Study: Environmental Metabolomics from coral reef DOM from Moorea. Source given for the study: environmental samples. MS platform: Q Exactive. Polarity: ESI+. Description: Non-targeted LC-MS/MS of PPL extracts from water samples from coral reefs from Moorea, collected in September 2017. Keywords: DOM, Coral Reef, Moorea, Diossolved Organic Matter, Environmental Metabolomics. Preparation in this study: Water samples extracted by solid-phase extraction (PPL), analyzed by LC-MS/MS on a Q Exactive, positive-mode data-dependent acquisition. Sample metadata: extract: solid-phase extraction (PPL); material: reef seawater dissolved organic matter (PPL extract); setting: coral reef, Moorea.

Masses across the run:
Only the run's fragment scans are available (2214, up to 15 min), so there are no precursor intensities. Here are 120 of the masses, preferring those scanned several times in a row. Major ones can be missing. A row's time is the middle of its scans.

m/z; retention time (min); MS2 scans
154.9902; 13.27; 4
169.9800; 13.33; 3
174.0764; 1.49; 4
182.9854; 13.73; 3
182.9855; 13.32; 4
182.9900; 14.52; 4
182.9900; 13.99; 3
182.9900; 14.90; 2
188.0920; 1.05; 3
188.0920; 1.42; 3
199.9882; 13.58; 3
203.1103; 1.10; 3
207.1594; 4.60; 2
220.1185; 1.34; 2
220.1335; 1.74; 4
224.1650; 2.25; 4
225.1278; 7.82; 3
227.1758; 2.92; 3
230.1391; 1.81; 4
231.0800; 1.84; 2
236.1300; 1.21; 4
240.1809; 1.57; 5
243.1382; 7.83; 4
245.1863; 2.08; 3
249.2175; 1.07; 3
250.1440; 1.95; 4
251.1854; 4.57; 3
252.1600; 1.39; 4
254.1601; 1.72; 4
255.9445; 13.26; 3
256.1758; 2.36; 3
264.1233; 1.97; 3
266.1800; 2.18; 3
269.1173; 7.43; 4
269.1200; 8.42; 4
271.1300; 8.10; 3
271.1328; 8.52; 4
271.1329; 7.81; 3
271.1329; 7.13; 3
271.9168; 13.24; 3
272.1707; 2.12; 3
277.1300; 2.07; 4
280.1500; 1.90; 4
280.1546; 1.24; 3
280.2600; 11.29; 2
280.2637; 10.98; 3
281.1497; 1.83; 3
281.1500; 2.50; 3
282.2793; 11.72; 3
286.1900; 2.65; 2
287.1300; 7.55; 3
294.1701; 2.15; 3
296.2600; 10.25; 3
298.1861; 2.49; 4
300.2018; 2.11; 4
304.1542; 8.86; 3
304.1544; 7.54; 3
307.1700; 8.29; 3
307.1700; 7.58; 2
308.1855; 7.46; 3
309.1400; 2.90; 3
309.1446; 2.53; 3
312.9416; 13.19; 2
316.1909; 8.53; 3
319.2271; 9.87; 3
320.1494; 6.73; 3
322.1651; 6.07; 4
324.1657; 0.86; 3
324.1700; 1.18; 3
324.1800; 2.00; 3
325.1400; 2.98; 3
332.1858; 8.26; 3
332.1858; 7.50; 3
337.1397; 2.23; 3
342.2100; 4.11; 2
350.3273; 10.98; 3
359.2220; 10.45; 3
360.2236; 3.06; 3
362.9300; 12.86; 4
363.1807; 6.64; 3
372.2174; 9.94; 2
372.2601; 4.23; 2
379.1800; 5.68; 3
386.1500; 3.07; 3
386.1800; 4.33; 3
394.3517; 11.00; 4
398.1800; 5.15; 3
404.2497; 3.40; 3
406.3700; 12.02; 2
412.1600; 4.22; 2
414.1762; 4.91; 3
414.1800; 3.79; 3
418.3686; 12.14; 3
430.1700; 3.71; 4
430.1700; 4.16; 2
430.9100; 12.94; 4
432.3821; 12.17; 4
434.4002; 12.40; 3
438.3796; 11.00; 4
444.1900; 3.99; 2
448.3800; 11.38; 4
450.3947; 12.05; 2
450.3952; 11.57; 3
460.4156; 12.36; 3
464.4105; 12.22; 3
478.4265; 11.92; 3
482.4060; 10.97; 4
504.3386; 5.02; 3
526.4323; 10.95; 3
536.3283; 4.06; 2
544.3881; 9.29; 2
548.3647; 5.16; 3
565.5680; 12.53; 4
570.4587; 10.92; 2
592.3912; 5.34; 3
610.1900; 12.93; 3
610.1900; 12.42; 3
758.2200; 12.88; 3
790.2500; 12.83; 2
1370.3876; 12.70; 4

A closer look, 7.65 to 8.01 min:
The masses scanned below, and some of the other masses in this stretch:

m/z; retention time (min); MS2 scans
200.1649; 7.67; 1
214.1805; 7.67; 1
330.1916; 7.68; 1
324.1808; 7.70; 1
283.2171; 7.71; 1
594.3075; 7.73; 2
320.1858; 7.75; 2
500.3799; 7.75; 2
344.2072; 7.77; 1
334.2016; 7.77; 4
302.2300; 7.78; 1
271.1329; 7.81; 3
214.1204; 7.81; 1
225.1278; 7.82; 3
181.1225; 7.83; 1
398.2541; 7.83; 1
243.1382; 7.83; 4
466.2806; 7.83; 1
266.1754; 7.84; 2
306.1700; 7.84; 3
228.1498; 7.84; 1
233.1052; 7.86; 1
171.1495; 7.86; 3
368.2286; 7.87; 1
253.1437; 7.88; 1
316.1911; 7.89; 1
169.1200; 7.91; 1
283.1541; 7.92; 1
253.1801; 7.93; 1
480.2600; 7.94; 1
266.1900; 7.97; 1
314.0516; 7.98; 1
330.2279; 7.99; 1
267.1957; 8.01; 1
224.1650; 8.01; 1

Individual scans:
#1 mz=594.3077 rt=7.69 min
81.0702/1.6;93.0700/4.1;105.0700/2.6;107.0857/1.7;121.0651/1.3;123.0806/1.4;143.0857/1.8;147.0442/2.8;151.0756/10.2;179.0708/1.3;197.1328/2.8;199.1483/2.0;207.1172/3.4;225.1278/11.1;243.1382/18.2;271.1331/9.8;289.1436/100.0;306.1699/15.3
Small ions: 151.0756 C9H11O2+. Candidate ion formulas, none certain: C34H44NO8+, score 0.44. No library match.

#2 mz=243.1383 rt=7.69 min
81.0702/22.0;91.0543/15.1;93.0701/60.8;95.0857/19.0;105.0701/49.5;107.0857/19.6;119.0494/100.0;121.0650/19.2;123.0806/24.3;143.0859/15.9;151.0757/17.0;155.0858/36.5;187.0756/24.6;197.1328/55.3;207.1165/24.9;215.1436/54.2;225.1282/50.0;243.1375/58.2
Ion formula C16H19O2+; adduct and structure open. Estimated probability 1.00.
Peak formulas, by exact mass:
  81.0702 C6H9+
  91.0543 C7H7+
  93.0701 C7H9+
  95.0857 C7H11+
  105.0701 C8H9+
  107.0857 C8H11+
  119.0494 C8H7O+
  121.0650 C8H9O+
  123.0806 C8H11O+
  143.0859 C11H11+
  151.0757 C9H11O2+ (C7H8 lost)
  155.0858 C12H11+ (C4H8O2 lost)
  187.0756 C12H11O2+ (C4H8 lost)
  197.1328 C15H17+ (CH2O2 lost)
  207.1165 C16H15+ (2 H2O lost)
  215.1436 C15H19O+ (CO lost)
  225.1282 C16H17O+ (H2O lost)
  243.1375 C16H19O2+ precursor

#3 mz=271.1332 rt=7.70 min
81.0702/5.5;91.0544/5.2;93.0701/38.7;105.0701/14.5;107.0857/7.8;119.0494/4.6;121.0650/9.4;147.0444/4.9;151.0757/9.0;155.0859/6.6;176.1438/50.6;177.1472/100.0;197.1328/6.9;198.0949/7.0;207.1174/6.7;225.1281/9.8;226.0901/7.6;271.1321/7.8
Ion formula C17H19O3+; adduct and structure open. Much of the strong signal is not assigned to this ion.

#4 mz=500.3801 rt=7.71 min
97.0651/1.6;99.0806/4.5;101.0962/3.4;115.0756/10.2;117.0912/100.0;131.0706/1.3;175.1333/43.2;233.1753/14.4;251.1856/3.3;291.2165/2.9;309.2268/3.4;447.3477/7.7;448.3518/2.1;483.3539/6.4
[M+NH4]+ of C24H50O9, probably PPG (8), CC(O)COC(C)COC(C)COC(C)COC(C)COC(C)COC(C)COC(C)CO. Estimated probability 0.77. Likely class: Organooxygen compounds.
Candidates for C24H50O9 [M+NH4]+, with the chance of each:
  PPG (8), CC(O)COC(C)COC(C)COC(C)COC(C)COC(C)COC(C)COC(C)CO (77%)
  OCCCOCCCOCCCOCCCOCCCOCCCOCCCOCCCO (5%)
  CC(O)COC(C)COC(C)COC(C)COCC(C)OCC(C)OCC(C)OCC(C)O (4%)
  not listed (14%)
Peak formulas, by exact mass:
  99.0806 C6H11O+
  115.0756 C6H11O2+
  117.0912 C6H13O2+
  175.1333 C9H19O3+
  233.1753 C12H25O4+
  483.3539 C24H51O9+ (NH3 lost)

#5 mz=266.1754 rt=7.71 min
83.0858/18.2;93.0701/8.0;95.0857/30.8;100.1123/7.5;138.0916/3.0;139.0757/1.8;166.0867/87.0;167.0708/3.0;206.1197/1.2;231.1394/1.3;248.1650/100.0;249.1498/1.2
Ion formula C15H24NO3+; adduct and structure open. Estimated probability 1.00.
Peak formulas, by exact mass:
  83.0858 C6H11+
  93.0701 C7H9+
  95.0857 C7H11+
  100.1123 C6H14N+
  166.0867 C9H12NO2+
  248.1650 C15H22NO2+ (H2O lost)

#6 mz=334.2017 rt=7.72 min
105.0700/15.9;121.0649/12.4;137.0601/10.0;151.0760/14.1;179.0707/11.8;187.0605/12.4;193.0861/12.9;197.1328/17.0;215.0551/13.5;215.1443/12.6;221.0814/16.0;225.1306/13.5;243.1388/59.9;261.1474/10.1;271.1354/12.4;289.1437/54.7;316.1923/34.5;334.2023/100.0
Ion formula C19H28NO4+; adduct and structure open. Estimated probability 1.00.
Peak formulas, by exact mass:
  105.0700 C8H9+
  121.0649 C8H9O+
  137.0601 C8H9O2+
  151.0760 C9H11O2+
  179.0707 C10H11O3+
  193.0861 C11H13O3+
  197.1328 C15H17+
  215.1443 C15H19O+
  221.0814 C12H13O4+
  243.1388 C16H19O2+ (C3H9NO2 lost)
  289.1437 C17H21O4+ (C2H7N lost)
  316.1923 C19H26NO3+ (H2O lost)
  334.2023 C19H28NO4+ precursor

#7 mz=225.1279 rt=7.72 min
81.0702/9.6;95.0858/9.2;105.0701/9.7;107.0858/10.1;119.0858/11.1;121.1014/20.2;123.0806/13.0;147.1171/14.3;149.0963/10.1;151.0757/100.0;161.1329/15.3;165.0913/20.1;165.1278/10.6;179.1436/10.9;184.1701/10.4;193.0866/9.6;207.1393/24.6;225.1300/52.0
Small ions: 161.1329 C12H17+, 147.1171 C11H15+, 119.0858 C9H11+, 107.0858 C8H11+, 105.0701 C8H9+, 81.0702 C6H9+. No formula scored well. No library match.

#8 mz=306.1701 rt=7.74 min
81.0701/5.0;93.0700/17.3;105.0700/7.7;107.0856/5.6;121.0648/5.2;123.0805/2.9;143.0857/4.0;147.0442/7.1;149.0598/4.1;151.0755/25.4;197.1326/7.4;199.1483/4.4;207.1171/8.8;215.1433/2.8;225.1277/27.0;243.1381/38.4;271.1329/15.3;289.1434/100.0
Ion formula C17H24NO4+; adduct and structure open. Estimated probability 1.00.
Peak formulas, by exact mass:
  81.0701 C6H9+
  93.0700 C7H9+
  105.0700 C8H9+
  107.0856 C8H11+
  121.0648 C8H9O+
  147.0442 C9H7O2+
  149.0598 C9H9O2+
  151.0755 C9H11O2+
  197.1326 C15H17+
  199.1483 C15H19+
  207.1171 C16H15+
  225.1277 C16H17O+
  243.1381 C16H19O2+ (CH5NO2 lost)
  271.1329 C17H19O3+ (H2O + NH3 lost)
  289.1434 C17H21O4+ (NH3 lost)

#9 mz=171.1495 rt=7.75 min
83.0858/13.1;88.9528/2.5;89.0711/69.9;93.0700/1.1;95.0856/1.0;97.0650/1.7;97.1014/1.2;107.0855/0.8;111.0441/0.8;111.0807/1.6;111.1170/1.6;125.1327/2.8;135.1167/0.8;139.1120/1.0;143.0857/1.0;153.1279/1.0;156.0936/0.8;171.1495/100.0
Ion C9H19N2O+, likely [M+H]+ of C9H18N2O; structure open. Estimated probability 0.94.
Peak formulas, by exact mass:
  83.0858 C6H11+ (C3H8N2O lost)
  89.0711 C3H9N2O+ (C6H10 lost)
  171.1495 C9H19N2O+ precursor

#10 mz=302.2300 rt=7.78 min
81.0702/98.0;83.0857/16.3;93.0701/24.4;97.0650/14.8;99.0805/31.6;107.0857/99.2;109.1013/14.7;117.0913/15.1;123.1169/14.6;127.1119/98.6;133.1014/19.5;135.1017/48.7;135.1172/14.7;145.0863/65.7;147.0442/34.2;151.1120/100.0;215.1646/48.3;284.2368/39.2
Small ions: 135.1017 C6H15O3+, 99.0805 C6H11O+, 97.0650 C6H9O+, 93.0701 C7H9+, 83.0857 C6H11+, 81.0702 C6H9+. No formula scored well. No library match.

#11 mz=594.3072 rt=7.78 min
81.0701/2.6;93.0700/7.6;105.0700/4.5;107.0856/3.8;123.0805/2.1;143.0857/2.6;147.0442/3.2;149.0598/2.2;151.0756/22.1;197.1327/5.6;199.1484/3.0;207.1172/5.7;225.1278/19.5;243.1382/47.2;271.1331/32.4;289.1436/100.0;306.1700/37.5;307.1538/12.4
Candidate ion formulas, none certain: C34H44NO8+, score 0.75. Assuming C34H44NO8+: assigned product ions: 307.1538 C17H23O5+, 306.1700 C17H24NO4+, 289.1436 C17H21O4+, 271.1331 C17H19O3+, 243.1382 C16H19O2+, 225.1278 C16H17O+, 207.1172 C16H15+, 197.1327 C15H17+, 151.0756 C9H11O2+, 105.0700 C8H9+, 93.0700 C7H9+. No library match.

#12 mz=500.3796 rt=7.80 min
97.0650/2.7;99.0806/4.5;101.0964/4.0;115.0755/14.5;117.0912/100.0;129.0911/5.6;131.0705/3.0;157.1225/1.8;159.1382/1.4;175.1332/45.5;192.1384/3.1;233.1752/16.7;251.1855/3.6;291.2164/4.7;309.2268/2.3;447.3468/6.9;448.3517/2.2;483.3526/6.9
[M+NH4]+ of C24H50O9, probably PPG (8), CC(O)COC(C)COC(C)COC(C)COC(C)COC(C)COC(C)COC(C)CO. Estimated probability 0.77. Likely class: Organooxygen compounds.
Candidates for C24H50O9 [M+NH4]+, with the chance of each:
  PPG (8), CC(O)COC(C)COC(C)COC(C)COC(C)COC(C)COC(C)COC(C)CO (77%)
  OCCCOCCCOCCCOCCCOCCCOCCCOCCCOCCCO (5%)
  CC(O)COC(C)COC(C)COC(C)COCC(C)OCC(C)OCC(C)OCC(C)O (4%)
  not listed (14%)
Peak formulas, by exact mass:
  99.0806 C6H11O+
  115.0755 C6H11O2+
  117.0912 C6H13O2+
  129.0911 C7H13O2+
  175.1332 C9H19O3+
  233.1752 C12H25O4+
  483.3526 C24H51O9+ (NH3 lost)

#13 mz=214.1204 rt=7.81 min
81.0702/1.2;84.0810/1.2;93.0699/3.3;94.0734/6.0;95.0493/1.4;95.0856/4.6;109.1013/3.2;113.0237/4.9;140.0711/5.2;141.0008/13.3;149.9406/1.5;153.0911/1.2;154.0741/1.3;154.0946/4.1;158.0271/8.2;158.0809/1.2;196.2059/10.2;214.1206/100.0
Ion formula C12H17NNaO+; adduct and structure open. Another ion of the same compound would help confirm this.

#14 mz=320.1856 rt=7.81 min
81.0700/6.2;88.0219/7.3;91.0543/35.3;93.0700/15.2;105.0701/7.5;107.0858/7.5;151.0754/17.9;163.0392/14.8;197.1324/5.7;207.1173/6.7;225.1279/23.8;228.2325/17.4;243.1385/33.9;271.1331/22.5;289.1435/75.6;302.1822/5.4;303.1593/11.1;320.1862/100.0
Ion formula C18H26NO4+; adduct and structure open. Estimated probability 0.99.
Peak formulas, by exact mass:
  81.0700 C6H9+
  91.0543 C7H7+
  93.0700 C7H9+
  105.0701 C8H9+
  107.0858 C8H11+
  151.0754 C9H11O2+
  163.0392 C9H7O3+
  197.1324 C15H17+
  207.1173 C16H15+
  225.1279 C16H17O+
  243.1385 C16H19O2+ (C2H7NO2 lost)
  271.1331 C17H19O3+
  289.1435 C17H21O4+ (CH5N lost)
  303.1593 C18H23O4+ (NH3 lost)
  320.1862 C18H26NO4+ precursor

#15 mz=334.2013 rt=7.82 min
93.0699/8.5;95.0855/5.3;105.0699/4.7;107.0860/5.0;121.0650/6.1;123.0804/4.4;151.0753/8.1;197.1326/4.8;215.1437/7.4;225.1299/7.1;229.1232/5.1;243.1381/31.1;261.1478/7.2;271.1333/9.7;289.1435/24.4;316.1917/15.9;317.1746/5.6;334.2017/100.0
Ion formula C19H28NO4+; adduct and structure open. Estimated probability 0.99.
Peak formulas, by exact mass:
  93.0699 C7H9+
  95.0855 C7H11+
  105.0699 C8H9+
  107.0860 C8H11+
  121.0650 C8H9O+
  123.0804 C8H11O+
  151.0753 C9H11O2+
  197.1326 C15H17+
  215.1437 C15H19O+
  229.1232 C15H17O2+
  243.1381 C16H19O2+ (C3H9NO2 lost)
  271.1333 C17H19O3+
  289.1435 C17H21O4+ (C2H7N lost)
  316.1917 C19H26NO3+ (H2O lost)
  317.1746 C19H25O4+ (NH3 lost)
  334.2017 C19H28NO4+ precursor

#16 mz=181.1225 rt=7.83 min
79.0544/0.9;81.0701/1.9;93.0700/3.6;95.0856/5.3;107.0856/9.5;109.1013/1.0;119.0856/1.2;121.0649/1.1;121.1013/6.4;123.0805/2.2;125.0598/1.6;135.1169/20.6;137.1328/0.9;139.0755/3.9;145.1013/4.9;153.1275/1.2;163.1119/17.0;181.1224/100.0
Level 2: Dihydroactinidiolide | C11H16O2 | [M+H]+ | CC1(C)CCCC2(C)OC(=O)C=C12.
Peak formulas, by exact mass:
  81.0701 C6H9+
  93.0700 C7H9+ (C4H8O2 lost)
  95.0856 C7H11+ (C4H6O2 lost)
  107.0856 C8H11+ (C3H6O2 lost)
  109.1013 C8H13+ (C3H4O2 lost)
  119.0856 C9H11+ (C2H6O2 lost)
  121.1013 C9H13+ (C2H4O2 lost)
  123.0805 C8H11O+ (C3H6O lost)
  125.0598 C7H9O2+ (C4H8 lost)
  135.1169 C10H15+ (CH2O2 lost)
  137.1328 C10H17+ (CO2 lost)
  139.0755 C8H11O2+ (C3H6 lost)
  145.1013 C11H13+ (2 H2O lost)
  153.1275 C10H17O+ (CO lost)
  163.1119 C11H15O+ (H2O lost)
  181.1224 C11H17O2+ precursor

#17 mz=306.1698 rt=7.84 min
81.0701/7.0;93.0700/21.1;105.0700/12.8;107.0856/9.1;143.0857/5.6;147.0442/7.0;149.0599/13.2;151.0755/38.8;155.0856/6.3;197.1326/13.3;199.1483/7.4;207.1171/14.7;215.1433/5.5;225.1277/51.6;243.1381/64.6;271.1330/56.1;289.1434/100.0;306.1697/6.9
Ion formula C17H24NO4+; adduct and structure open. Estimated probability 1.00.
Peak formulas, by exact mass:
  81.0701 C6H9+
  93.0700 C7H9+
  105.0700 C8H9+
  107.0856 C8H11+
  143.0857 C11H11+
  147.0442 C9H7O2+
  149.0599 C9H9O2+
  151.0755 C9H11O2+
  155.0856 C12H11+
  197.1326 C15H17+
  199.1483 C15H19+
  207.1171 C16H15+
  215.1433 C15H19O+ (C2H5NO3 lost)
  225.1277 C16H17O+
  243.1381 C16H19O2+ (CH5NO2 lost)
  271.1330 C17H19O3+ (H2O + NH3 lost)
  289.1434 C17H21O4+ (NH3 lost)
  306.1697 C17H24NO4+ precursor

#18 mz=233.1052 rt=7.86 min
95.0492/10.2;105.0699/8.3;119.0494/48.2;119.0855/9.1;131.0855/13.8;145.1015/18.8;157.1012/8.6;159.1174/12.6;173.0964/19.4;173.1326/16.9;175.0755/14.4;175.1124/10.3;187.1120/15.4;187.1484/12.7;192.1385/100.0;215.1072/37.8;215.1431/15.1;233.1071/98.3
Small ions: 159.1174 C12H15+, 157.1012 C12H13+, 131.0855 C10H11+, 105.0699 C8H9+, 95.0492 C6H7O+. No formula scored well. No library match.

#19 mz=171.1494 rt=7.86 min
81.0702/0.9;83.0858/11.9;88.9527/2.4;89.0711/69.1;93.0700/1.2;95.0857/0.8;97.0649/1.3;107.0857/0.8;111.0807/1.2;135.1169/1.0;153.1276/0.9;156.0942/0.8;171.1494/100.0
Ion C9H19N2O+, likely [M+H]+ of C9H18N2O; structure open. Estimated probability 0.93.
Candidates for C9H18N2O [M+H]+, with the chance of each:
  2-amino-N-cyclohexylpropanamide, CC(N)C(=O)NC1CCCCC1 (8%)
  2-(methylamino)-N-(1-methylcyclopentyl)acetamide, CNCC(=O)NC1(C)CCCC1 (4%)
  1-Cyclohexyl-3-ethylurea, CCNC(=O)NC1CCCCC1 (4%)
  not listed (84%)
Peak formulas, by exact mass:
  83.0858 C6H11+ (C3H8N2O lost)
  89.0711 C3H9N2O+ (C6H10 lost)
  171.1494 C9H19N2O+ precursor

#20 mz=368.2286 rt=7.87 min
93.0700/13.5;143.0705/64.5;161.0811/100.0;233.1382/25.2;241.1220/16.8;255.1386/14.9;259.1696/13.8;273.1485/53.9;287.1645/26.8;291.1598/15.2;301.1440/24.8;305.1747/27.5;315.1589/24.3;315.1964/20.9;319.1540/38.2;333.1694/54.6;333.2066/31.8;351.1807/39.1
Ion formula probably C16H34NO8+. Another ion of the same compound would help confirm this. Much of the strong signal is not assigned to this ion.

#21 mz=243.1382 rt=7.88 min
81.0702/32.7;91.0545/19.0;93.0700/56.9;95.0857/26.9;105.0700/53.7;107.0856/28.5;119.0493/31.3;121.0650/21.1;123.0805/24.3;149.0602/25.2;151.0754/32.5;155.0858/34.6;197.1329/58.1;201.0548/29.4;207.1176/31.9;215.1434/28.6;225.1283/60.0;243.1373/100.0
Ion formula C16H19O2+; adduct and structure open. Estimated probability 1.00.
Peak formulas, by exact mass:
  81.0702 C6H9+
  91.0545 C7H7+
  93.0700 C7H9+
  95.0857 C7H11+
  105.0700 C8H9+
  107.0856 C8H11+
  119.0493 C8H7O+
  121.0650 C8H9O+
  123.0805 C8H11O+
  149.0602 C9H9O2+ (C7H10 lost)
  151.0754 C9H11O2+ (C7H8 lost)
  155.0858 C12H11+ (C4H8O2 lost)
  197.1329 C15H17+ (CH2O2 lost)
  207.1176 C16H15+ (2 H2O lost)
  215.1434 C15H19O+ (CO lost)
  225.1283 C16H17O+ (H2O lost)
  243.1373 C16H19O2+ precursor

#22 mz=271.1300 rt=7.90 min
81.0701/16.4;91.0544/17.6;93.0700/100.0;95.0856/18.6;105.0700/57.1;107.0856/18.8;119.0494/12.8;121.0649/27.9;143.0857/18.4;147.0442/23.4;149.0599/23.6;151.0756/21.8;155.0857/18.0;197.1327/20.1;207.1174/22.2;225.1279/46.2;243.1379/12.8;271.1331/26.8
Small ions: 151.0756 C9H11O2+, 143.0857 C11H11+, 121.0649 C8H9O+, 107.0856 C8H11+, 105.0700 C8H9+, 95.0856 C7H11+, 93.0700 C7H9+, 91.0544 C7H7+, 81.0701 C6H9+. No formula scored well. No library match.

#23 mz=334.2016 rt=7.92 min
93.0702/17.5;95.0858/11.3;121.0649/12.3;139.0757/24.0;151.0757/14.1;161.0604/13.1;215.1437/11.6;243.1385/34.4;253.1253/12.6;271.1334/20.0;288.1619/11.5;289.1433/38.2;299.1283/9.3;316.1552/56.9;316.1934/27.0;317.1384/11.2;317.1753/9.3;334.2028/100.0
Ion formula C19H28NO4+; adduct and structure open. Estimated probability 0.99.
Peak formulas, by exact mass:
  93.0702 C7H9+
  95.0858 C7H11+
  121.0649 C8H9O+
  139.0757 C8H11O2+
  151.0757 C9H11O2+
  161.0604 C10H9O2+
  215.1437 C15H19O+
  243.1385 C16H19O2+ (C3H9NO2 lost)
  271.1334 C17H19O3+
  289.1433 C17H21O4+ (C2H7N lost)
  317.1753 C19H25O4+ (NH3 lost)
  334.2028 C19H28NO4+ precursor

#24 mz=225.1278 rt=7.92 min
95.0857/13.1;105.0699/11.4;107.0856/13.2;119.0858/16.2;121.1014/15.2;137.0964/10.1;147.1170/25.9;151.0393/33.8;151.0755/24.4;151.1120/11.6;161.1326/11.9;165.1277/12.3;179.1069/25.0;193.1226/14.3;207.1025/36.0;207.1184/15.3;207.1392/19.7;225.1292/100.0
Ion formula C16H17O+; adduct and structure open. A better scan would help confirm this.

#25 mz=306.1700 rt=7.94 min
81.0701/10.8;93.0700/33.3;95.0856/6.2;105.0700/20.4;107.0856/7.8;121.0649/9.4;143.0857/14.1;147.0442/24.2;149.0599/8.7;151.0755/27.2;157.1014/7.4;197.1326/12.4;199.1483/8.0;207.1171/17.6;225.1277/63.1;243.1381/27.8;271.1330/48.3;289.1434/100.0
Ion C17H24NO4+, likely [M+NH4]+ of C17H20O4; structure open. Estimated probability 0.99.
Peak formulas, by exact mass:
  81.0701 C6H9+
  93.0700 C7H9+
  95.0856 C7H11+
  105.0700 C8H9+
  107.0856 C8H11+
  121.0649 C8H9O+
  143.0857 C11H11+
  147.0442 C9H7O2+
  149.0599 C9H9O2+
  151.0755 C9H11O2+
  157.1014 C12H13+
  197.1326 C15H17+
  199.1483 C15H19+
  207.1171 C16H15+
  225.1277 C16H17O+
  243.1381 C16H19O2+ (CH5NO2 lost)
  271.1330 C17H19O3+ (H2O + NH3 lost)
  289.1434 C17H21O4+ (NH3 lost)

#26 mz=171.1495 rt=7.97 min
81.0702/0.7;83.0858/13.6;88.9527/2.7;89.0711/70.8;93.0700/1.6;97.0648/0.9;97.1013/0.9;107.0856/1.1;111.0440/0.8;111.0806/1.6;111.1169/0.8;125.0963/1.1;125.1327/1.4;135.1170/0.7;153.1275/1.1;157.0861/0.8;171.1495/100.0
Ion C9H19N2O+, likely [M+H]+ of C9H18N2O; structure open. Estimated probability 0.95.
Peak formulas, by exact mass:
  83.0858 C6H11+ (C3H8N2O lost)
  89.0711 C3H9N2O+ (C6H10 lost)
  171.1495 C9H19N2O+ precursor

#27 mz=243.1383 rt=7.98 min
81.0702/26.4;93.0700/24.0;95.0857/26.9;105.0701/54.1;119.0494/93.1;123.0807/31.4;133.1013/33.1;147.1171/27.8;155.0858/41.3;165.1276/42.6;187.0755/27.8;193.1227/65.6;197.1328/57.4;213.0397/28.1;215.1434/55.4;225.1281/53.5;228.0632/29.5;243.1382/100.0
Ion formula C16H19O2+; adduct and structure open. Estimated probability 1.00.
Peak formulas, by exact mass:
  81.0702 C6H9+
  93.0700 C7H9+
  95.0857 C7H11+
  105.0701 C8H9+
  119.0494 C8H7O+
  123.0807 C8H11O+
  133.1013 C10H13+
  147.1171 C11H15+ (C5H4O2 lost)
  155.0858 C12H11+ (C4H8O2 lost)
  187.0755 C12H11O2+ (C4H8 lost)
  193.1227 C12H17O2+ (C4H2 lost)
  197.1328 C15H17+ (CH2O2 lost)
  215.1434 C15H19O+ (CO lost)
  225.1281 C16H17O+ (H2O lost)
  243.1382 C16H19O2+ precursor

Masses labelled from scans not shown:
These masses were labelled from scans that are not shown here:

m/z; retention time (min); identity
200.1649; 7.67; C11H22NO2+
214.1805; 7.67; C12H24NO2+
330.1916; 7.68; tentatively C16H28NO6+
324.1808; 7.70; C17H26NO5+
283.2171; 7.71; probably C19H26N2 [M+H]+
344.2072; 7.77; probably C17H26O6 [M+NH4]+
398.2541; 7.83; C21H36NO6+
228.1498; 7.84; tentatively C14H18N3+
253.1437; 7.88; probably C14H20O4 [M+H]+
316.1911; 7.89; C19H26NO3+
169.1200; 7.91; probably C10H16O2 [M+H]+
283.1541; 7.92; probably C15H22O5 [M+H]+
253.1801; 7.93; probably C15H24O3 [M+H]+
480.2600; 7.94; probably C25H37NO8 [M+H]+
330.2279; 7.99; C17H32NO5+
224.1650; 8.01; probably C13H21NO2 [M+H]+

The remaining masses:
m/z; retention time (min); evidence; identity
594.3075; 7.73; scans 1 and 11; unassigned
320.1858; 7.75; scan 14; C18H26NO4+
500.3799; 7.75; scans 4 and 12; likely PPG (8), C24H50O9 [M+NH4]+, usually a lab contaminant
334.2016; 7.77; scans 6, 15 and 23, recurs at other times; C19H28NO4+ (perhaps background, or a peak's tail)
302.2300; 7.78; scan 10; unassigned
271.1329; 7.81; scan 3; probably C17H19O3+ (the spectrum may be mixed)
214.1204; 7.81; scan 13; probably C12H17NNaO+
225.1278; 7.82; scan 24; probably C16H17O+
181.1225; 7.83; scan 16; putatively Dihydroactinidiolide, C11H16O2 [M+H]+
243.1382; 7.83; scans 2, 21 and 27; C16H19O2+
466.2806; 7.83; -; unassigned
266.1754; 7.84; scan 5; C15H24NO3+
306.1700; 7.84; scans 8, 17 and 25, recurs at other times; probably C17H20O4 [M+NH4]+ (perhaps background, or a peak's tail)
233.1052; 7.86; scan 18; unassigned
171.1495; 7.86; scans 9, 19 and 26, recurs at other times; probably C9H18N2O [M+H]+ (perhaps background, or a peak's tail)
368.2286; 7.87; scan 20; tentatively C16H34NO8+ (the spectrum may be mixed)
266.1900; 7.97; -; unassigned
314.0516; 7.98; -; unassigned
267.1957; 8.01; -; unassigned